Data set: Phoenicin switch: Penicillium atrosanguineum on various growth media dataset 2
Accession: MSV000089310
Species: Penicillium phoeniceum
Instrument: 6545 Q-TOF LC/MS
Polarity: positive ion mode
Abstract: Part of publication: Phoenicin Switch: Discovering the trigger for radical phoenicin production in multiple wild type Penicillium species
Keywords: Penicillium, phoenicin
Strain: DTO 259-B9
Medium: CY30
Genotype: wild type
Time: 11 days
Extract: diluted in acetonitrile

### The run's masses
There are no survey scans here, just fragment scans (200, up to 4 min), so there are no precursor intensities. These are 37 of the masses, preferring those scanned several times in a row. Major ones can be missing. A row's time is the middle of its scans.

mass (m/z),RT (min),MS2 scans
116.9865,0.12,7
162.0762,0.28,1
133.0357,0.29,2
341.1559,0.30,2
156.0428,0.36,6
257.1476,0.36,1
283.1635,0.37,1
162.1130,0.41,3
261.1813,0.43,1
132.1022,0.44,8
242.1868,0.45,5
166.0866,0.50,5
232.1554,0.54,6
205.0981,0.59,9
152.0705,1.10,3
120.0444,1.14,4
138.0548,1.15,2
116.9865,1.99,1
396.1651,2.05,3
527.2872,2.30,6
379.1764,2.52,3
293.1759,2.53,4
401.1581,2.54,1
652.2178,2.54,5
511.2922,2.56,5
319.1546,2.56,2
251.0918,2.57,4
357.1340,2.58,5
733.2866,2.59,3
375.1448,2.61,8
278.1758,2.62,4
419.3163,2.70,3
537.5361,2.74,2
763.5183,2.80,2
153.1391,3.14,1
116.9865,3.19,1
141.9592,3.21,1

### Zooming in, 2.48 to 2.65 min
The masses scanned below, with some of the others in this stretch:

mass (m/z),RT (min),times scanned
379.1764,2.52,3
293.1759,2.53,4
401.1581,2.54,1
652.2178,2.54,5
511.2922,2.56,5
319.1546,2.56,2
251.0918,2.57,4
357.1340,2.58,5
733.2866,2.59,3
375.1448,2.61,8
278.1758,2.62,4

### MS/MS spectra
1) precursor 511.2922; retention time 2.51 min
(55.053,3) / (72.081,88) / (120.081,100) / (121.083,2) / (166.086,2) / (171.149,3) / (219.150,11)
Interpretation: Composition C28H39N4O5+; not identified further. Confidence 1.00. Likely class: Polypeptides.
Peak assignments:
m/z 72.081 C4H10N+
m/z 120.081 C8H10N+
m/z 219.150 C13H19N2O+

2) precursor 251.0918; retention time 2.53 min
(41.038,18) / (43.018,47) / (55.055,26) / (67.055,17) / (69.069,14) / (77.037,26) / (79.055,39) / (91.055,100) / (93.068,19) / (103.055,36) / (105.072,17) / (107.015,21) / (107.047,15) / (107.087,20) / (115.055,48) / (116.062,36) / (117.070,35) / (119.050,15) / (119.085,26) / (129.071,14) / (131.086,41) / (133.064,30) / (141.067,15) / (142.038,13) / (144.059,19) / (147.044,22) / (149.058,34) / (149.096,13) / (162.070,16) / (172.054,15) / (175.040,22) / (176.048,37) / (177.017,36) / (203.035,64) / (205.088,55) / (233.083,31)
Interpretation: Best structure, with high confidence: Citrinin, CC1=C2C(=COC(C)C2C)C(O)=C(C(=O)O)C1=O (C13H14O5, [M+H]+). Confidence 0.95. Likely class: Benzopyrans.
Possible structures for C13H14O5 [M+H]+ (probability):
0.95 Citrinin, CC1=C2C(=COC(C)C2C)C(O)=C(C(=O)O)C1=O
0.05 not listed
Peak assignments:
m/z 41.038 C3H5+
m/z 43.018 C2H3O+
m/z 55.055 C4H7+ (loss of C9H8O5)
m/z 67.055 C5H7+ (loss of C8H8O5)
m/z 69.069 C5H9+ (loss of C8H6O5)
m/z 77.037 C6H5+ (loss of C7H10O5)
m/z 79.055 C6H7+ (loss of C7H8O5)
m/z 91.055 C7H7+ (loss of C6H8O5)
m/z 93.068 C7H9+ (loss of C6H6O5)
m/z 103.055 C8H7+ (loss of C5H8O5)
m/z 107.047 C7H7O+ (loss of C6H8O4)
m/z 107.087 C8H11+ (loss of C5H4O5)
m/z 115.055 C9H7+ (loss of C4H8O5)
m/z 117.070 C9H9+ (loss of C4H6O5)
m/z 119.050 C8H7O+ (loss of C5H8O4)
m/z 119.085 C9H11+ (loss of C4H4O5)
m/z 129.071 C10H9+ (loss of C3H6O5)
m/z 131.086 C10H11+ (loss of C3H4O5)
m/z 133.064 C9H9O+ (loss of C4H6O4)
m/z 147.044 C9H7O2+ (loss of C4H8O3)
m/z 149.058 C9H9O2+ (loss of C4H6O3)
m/z 149.096 C10H13O+ (loss of C3H2O4)
m/z 175.040 C10H7O3+ (loss of C3H8O2)
m/z 177.017 C9H5O4+ (loss of C4H10O)
m/z 203.035 C11H7O4+
m/z 205.088 C12H13O3+ (loss of CH2O2)
m/z 233.083 C13H13O4+ (loss of H2O)

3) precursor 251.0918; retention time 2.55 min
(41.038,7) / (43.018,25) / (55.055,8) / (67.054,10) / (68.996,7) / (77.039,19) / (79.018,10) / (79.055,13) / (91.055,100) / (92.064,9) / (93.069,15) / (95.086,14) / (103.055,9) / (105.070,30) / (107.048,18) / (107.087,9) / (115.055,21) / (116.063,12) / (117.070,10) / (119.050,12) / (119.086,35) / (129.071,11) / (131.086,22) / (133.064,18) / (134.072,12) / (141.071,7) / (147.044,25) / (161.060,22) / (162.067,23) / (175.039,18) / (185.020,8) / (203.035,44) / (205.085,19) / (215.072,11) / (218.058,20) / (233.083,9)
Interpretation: Best structure, with high confidence: Citrinin, CC1=C2C(=COC(C)C2C)C(O)=C(C(=O)O)C1=O (C13H14O5, [M+H]+). Confidence 0.95.
Possible structures for C13H14O5 [M+H]+ (probability):
0.95 Citrinin, CC1=C2C(=COC(C)C2C)C(O)=C(C(=O)O)C1=O
0.05 not listed
Peak assignments:
m/z 41.038 C3H5+
m/z 43.018 C2H3O+
m/z 55.055 C4H7+ (loss of C9H8O5)
m/z 67.054 C5H7+ (loss of C8H8O5)
m/z 68.996 C3HO2+ (loss of C10H14O3)
m/z 77.039 C6H5+ (loss of C7H10O5)
m/z 79.018 C5H3O+ (loss of C8H12O4)
m/z 79.055 C6H7+ (loss of C7H8O5)
m/z 91.055 C7H7+ (loss of C6H8O5)
m/z 93.069 C7H9+ (loss of C6H6O5)
m/z 95.086 C7H11+ (loss of C6H4O5)
m/z 103.055 C8H7+ (loss of C5H8O5)
m/z 105.070 C8H9+ (loss of C5H6O5)
m/z 107.048 C7H7O+ (loss of C6H8O4)
m/z 107.087 C8H11+ (loss of C5H4O5)
m/z 115.055 C9H7+ (loss of C4H8O5)
m/z 117.070 C9H9+ (loss of C4H6O5)
m/z 119.050 C8H7O+ (loss of C5H8O4)
m/z 119.086 C9H11+ (loss of C4H4O5)
m/z 129.071 C10H9+ (loss of C3H6O5)
m/z 131.086 C10H11+ (loss of C3H4O5)
m/z 133.064 C9H9O+ (loss of C4H6O4)
m/z 141.071 C11H9+ (loss of C2H6O5)
m/z 147.044 C9H7O2+ (loss of C4H8O3)
m/z 161.060 C10H9O2+ (loss of C3H6O3)
m/z 175.039 C10H7O3+ (loss of C3H8O2)
m/z 203.035 C11H7O4+
m/z 205.085 C12H13O3+ (loss of CH2O2)
m/z 215.072 C13H11O3+ (loss of 2 H2O)
m/z 233.083 C13H13O4+ (loss of H2O)

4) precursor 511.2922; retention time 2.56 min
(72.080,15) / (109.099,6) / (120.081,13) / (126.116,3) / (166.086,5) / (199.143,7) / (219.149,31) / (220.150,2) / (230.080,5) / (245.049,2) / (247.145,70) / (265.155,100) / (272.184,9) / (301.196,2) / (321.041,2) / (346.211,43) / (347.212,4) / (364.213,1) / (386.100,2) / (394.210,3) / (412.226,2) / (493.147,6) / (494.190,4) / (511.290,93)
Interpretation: Ion C28H39N4O5+, likely [M+H]+ of C28H38N4O5; structure open. Confidence 0.98.
Possible structures for C28H38N4O5 [M+H]+ (probability):
0.44 Bilaid A, CC(C)C(NC(=O)C(N)Cc1ccccc1)C(=O)NC(C(=O)NC(Cc1ccccc1)C(=O)O)C(C)C
0.03 CC(C)C(N)C(=O)NC(Cc1ccccc1)C(=O)NC(C(=O)NC(Cc1ccccc1)C(=O)O)C(C)C (in silico)
0.53 not listed
Peak assignments:
m/z 72.080 C4H10N+
m/z 109.099 C8H13+
m/z 120.081 C8H10N+
m/z 166.086 C9H12NO2+
m/z 199.143 C10H19N2O2+
m/z 219.149 C13H19N2O+
m/z 230.080 C13H12NO3+
m/z 272.184 C14H26NO4+
m/z 346.211 C19H28N3O3+ (loss of C9H11NO2)
m/z 511.290 C28H39N4O5+ precursor

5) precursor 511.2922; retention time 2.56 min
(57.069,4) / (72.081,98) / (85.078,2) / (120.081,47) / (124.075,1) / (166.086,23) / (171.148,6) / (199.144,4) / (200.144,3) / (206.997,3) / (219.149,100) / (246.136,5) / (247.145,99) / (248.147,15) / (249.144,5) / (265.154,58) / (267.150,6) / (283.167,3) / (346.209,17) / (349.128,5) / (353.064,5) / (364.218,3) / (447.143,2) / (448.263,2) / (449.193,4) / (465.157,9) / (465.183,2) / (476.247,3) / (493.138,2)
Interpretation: Likely Bilaid A, CC(C)C(NC(=O)C(N)Cc1ccccc1)C(=O)NC(C(=O)NC(Cc1ccccc1)C(=O)O)C(C)C or a close isomer (C28H38N4O5, [M+H]+). Confidence 0.71.
Peak assignments:
m/z 72.081 C4H10N+
m/z 120.081 C8H10N+
m/z 166.086 C9H12NO2+
m/z 171.148 C9H19N2O+
m/z 219.149 C13H19N2O+
m/z 249.144 C10H21N2O5+
m/z 265.154 C14H21N2O3+
m/z 267.150 C17H19N2O+
m/z 346.209 C19H28N3O3+ (loss of C9H11NO2)

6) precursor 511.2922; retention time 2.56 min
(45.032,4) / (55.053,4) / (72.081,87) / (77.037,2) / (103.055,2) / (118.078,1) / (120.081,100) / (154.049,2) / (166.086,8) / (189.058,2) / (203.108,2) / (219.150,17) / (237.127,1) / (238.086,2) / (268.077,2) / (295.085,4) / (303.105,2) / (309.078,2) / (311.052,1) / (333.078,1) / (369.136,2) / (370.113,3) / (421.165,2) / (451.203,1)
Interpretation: Ion C28H39N4O5+, likely [M+H]+ of C28H38N4O5; structure open. Confidence 0.98. Likely class: Polypeptides.
Possible structures for C28H38N4O5 [M+H]+ (probability):
0.20 CC(C)C(N)C(=O)NC(C(=O)NC(Cc1ccccc1)C(=O)NC(Cc1ccccc1)C(=O)O)C(C)C (in silico)
0.06 Bilaid A, CC(C)C(NC(=O)C(N)Cc1ccccc1)C(=O)NC(C(=O)NC(Cc1ccccc1)C(=O)O)C(C)C
0.74 not listed
Peak assignments:
m/z 45.032 C2H5O+
m/z 72.081 C4H10N+
m/z 120.081 C8H10N+
m/z 166.086 C9H12NO2+
m/z 219.150 C13H19N2O+

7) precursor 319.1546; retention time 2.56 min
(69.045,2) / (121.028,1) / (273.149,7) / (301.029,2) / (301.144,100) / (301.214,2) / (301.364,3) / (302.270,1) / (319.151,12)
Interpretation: Tentative composition C18H23O5+. Confidence 0.68.
Possible structures for C18H22O5 [M+H]+ (probability):
0.11 Zearalenone, CC1CCCC(=O)CCCC=Cc2cc(O)cc(O)c2C(=O)O1
0.07 Laurycolactone A, CC1=CC(=O)C2(C)C1CC(=O)C1(C)C3C(=O)OC(C3C)C(O)C21
0.82 not listed
Peak assignments:
m/z 273.149 C17H21O3+ (loss of CH2O2)
m/z 301.144 C18H21O4+ (loss of H2O)
m/z 319.151 C18H23O5+ precursor

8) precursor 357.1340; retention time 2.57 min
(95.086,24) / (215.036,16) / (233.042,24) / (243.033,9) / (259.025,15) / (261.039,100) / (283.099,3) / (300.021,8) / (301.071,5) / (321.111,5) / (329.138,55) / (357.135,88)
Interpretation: Tentative composition C20H21O6+. This scan alone may not settle the call. Confidence 0.75.
Possible structures for C20H20O6 [M+H]+ (probability):
0.10 Kimcuongin, COc1ccc2ccc(=O)oc2c1C(=O)C(OC(=O)C=C(C)C)=C(C)C
0.90 not listed
Peak assignments:
m/z 95.086 C7H11+
m/z 233.042 C12H9O5+ (loss of C8H12O)
m/z 259.025 C13H7O6+ (loss of C7H14)
m/z 261.039 C13H9O6+ (loss of C7H12)
m/z 301.071 C16H13O6+ (loss of C4H8)
m/z 321.111 C20H17O4+ (loss of 2 H2O)
m/z 329.138 C19H21O5+ (loss of CO)
m/z 357.135 C20H21O6+ precursor

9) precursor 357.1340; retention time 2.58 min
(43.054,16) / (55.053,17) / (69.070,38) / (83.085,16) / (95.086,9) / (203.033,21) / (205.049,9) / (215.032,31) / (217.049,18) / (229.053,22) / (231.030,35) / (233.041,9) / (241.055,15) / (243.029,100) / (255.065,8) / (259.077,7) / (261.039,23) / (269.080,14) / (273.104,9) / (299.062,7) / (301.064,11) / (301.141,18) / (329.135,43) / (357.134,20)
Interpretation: Tentative composition C20H21O6+. This scan alone may not settle the call. Confidence 0.75.
Possible structures for C20H20O6 [M+H]+ (probability):
0.10 Kimcuongin, COc1ccc2ccc(=O)oc2c1C(=O)C(OC(=O)C=C(C)C)=C(C)C
0.90 not listed
Peak assignments:
m/z 43.054 C3H7+
m/z 55.053 C4H7+
m/z 69.070 C5H9+
m/z 83.085 C6H11+
m/z 95.086 C7H11+
m/z 203.033 C11H7O4+ (loss of C9H14O2)
m/z 205.049 C11H9O4+ (loss of C9H12O2)
m/z 215.032 C12H7O4+ (loss of C8H14O2)
m/z 217.049 C12H9O4+ (loss of C8H12O2)
m/z 231.030 C12H7O5+ (loss of C8H14O)
m/z 243.029 C13H7O5+ (loss of C7H14O)
m/z 255.065 C15H11O4+ (loss of C5H10O2)
m/z 259.077 C18H11O2+
m/z 261.039 C13H9O6+ (loss of C7H12)
m/z 269.080 C16H13O4+ (loss of C4H8O2)
m/z 301.141 C18H21O4+ (loss of C2O2)
m/z 329.135 C19H21O5+ (loss of CO)
m/z 357.134 C20H21O6+ precursor

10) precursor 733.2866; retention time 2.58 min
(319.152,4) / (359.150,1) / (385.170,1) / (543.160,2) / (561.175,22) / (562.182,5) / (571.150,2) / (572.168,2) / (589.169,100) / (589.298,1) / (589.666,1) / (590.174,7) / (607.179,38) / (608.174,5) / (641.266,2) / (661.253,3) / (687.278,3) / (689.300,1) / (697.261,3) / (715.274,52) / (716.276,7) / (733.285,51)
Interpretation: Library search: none. Tentative formulas, best first: C41H41N4O9+, score 0.14. Mass differences fit H2O to 715.274.

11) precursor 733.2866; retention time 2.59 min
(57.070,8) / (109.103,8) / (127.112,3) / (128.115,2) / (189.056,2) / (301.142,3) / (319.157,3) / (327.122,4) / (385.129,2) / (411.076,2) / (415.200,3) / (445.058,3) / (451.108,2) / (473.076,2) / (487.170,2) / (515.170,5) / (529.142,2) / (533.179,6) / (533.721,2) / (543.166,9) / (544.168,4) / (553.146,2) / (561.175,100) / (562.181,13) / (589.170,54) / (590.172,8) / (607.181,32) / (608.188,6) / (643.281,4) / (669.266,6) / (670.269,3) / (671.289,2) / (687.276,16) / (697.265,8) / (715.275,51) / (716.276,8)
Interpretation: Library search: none. Tentative formulas, best first: C40H45O13+, score 0.42. Mass differences fit H2O to 715.275, CH2O2 to 687.276. By mass alone: 109.103 C8H13+, 57.070 C4H9+.

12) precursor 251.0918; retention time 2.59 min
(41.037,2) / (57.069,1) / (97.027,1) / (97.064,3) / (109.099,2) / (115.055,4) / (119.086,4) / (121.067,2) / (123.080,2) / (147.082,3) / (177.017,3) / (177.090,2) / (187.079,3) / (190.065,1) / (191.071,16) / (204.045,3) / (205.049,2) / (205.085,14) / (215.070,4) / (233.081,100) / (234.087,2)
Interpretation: Best structure, with high confidence: Citrinin, CC1=C2C(=COC(C)C2C)C(=O)C(C(=O)O)=C1O (C13H14O5, [M+H]+). Confidence 0.96.
Possible structures for C13H14O5 [M+H]+ (probability):
0.96 Citrinin, CC1=C2C(=COC(C)C2C)C(=O)C(C(=O)O)=C1O
0.04 not listed
Peak assignments:
m/z 115.055 C9H7+ (loss of C4H8O5)
m/z 119.086 C9H11+ (loss of C4H4O5)
m/z 191.071 C11H11O3+ (loss of C2H4O2)
m/z 205.085 C12H13O3+ (loss of CH2O2)
m/z 215.070 C13H11O3+ (loss of 2 H2O)
m/z 233.081 C13H13O4+ (loss of H2O)

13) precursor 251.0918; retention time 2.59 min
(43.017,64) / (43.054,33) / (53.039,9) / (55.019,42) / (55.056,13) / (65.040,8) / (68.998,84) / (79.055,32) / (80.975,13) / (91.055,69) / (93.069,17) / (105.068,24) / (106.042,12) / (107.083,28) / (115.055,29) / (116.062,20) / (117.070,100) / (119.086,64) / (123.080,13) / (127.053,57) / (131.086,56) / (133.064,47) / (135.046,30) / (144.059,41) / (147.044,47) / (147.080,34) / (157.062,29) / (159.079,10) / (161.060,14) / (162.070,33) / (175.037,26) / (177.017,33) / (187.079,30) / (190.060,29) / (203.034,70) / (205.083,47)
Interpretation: [M+H]+ of C13H14O5; best candidate, uncertain: Citrinin, CC1=C2C(=COC(C)C2C)C(O)=C(C(=O)O)C1=O. Confidence 0.55.
Possible structures for C13H14O5 [M+H]+ (probability):
0.55 Citrinin, CC1=C2C(=COC(C)C2C)C(O)=C(C(=O)O)C1=O
0.09 COc1c2c(cc(O)c1C(=O)O)OC(C)(C)C=C2 (in silico)
0.04 1-(5,6,7-trihydroxy-2,2-dimethylchromen-8-yl)ethanone, CC(=O)c1c(O)c(O)c(O)c2c1OC(C)(C)C=C2
0.32 not listed
Peak assignments:
m/z 43.017 C2H3O+
m/z 43.054 C3H7+
m/z 53.039 C4H5+ (loss of C9H10O5)
m/z 55.019 C3H3O+ (loss of C10H12O4)
m/z 55.056 C4H7+ (loss of C9H8O5)
m/z 65.040 C5H5+ (loss of C8H10O5)
m/z 68.998 C3HO2+ (loss of C10H14O3)
m/z 79.055 C6H7+ (loss of C7H8O5)
m/z 91.055 C7H7+ (loss of C6H8O5)
m/z 93.069 C7H9+ (loss of C6H6O5)
m/z 105.068 C8H9+ (loss of C5H6O5)
m/z 115.055 C9H7+ (loss of C4H8O5)
m/z 117.070 C9H9+ (loss of C4H6O5)
m/z 119.086 C9H11+ (loss of C4H4O5)
m/z 123.080 C8H11O+ (loss of C5H4O4)
m/z 127.053 C10H7+ (loss of C3H8O5)
m/z 131.086 C10H11+ (loss of C3H4O5)
m/z 133.064 C9H9O+ (loss of C4H6O4)
m/z 147.044 C9H7O2+ (loss of C4H8O3)
m/z 147.080 C10H11O+ (loss of C3H4O4)
m/z 157.062 C11H9O+ (loss of C2H6O4)
m/z 159.079 C11H11O+ (loss of C2H4O4)
m/z 161.060 C10H9O2+ (loss of C3H6O3)
m/z 175.037 C10H7O3+ (loss of C3H8O2)
m/z 177.017 C9H5O4+ (loss of C4H10O)
m/z 203.034 C11H7O4+
m/z 205.083 C12H13O3+ (loss of CH2O2)

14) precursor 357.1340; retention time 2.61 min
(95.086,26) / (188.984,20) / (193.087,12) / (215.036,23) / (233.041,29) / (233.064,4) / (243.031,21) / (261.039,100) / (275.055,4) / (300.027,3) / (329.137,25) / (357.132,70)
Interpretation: Tentative composition C20H21O6+. This scan alone may not settle the call. Confidence 0.75.
Possible structures for C20H20O6 [M+H]+ (probability):
0.10 Kimcuongin, COc1ccc2ccc(=O)oc2c1C(=O)C(OC(=O)C=C(C)C)=C(C)C
0.90 not listed
Peak assignments:
m/z 95.086 C7H11+
m/z 193.087 C11H13O3+ (loss of C9H8O3)
m/z 215.036 C12H7O4+ (loss of C8H14O2)
m/z 233.041 C12H9O5+ (loss of C8H12O)
m/z 261.039 C13H9O6+ (loss of C7H12)
m/z 275.055 C14H11O6+ (loss of C6H10)
m/z 329.137 C19H21O5+ (loss of CO)
m/z 357.132 C20H21O6+ precursor

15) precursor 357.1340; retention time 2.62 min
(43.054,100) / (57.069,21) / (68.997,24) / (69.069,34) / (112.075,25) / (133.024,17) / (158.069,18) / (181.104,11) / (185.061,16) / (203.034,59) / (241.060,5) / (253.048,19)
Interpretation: Tentative composition C20H21O6+. This scan alone may not settle the call. Confidence 0.75.
Possible structures for C20H20O6 [M+H]+ (probability):
0.10 Kimcuongin, COc1ccc2ccc(=O)oc2c1C(=O)C(OC(=O)C=C(C)C)=C(C)C
0.90 not listed
Peak assignments:
m/z 43.054 C3H7+
m/z 57.069 C4H9+
m/z 68.997 C3HO2+
m/z 69.069 C5H9+
m/z 185.061 C12H9O2+ (loss of C8H12O4)
m/z 203.034 C11H7O4+ (loss of C9H14O2)
m/z 253.048 C15H9O4+ (loss of C5H12O2)

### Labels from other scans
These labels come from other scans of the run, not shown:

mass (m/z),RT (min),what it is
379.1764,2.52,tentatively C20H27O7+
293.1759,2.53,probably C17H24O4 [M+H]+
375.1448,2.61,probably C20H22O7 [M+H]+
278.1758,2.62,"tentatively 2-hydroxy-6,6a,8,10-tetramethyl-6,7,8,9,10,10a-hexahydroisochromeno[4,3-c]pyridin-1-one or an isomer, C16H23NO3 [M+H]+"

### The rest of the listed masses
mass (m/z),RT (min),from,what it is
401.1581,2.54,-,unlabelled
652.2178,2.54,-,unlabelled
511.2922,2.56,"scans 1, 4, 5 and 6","likely Bilaid A or an isomer, C28H38N4O5 [M+H]+"
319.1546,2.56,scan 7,tentatively C18H23O5+
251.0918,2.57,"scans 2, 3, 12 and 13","Citrinin, C13H14O5 [M+H]+"
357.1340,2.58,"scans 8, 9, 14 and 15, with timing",probably [M+H-H2O]+ of the molecule that gives 375.1448 (C20H22O7)
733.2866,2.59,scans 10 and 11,unlabelled

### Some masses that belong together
- At 2.61 min, 2 masses probably come from one molecule, C20H22O7: 375.1448 [M+H]+ and 357.1340 [M+H-H2O]+.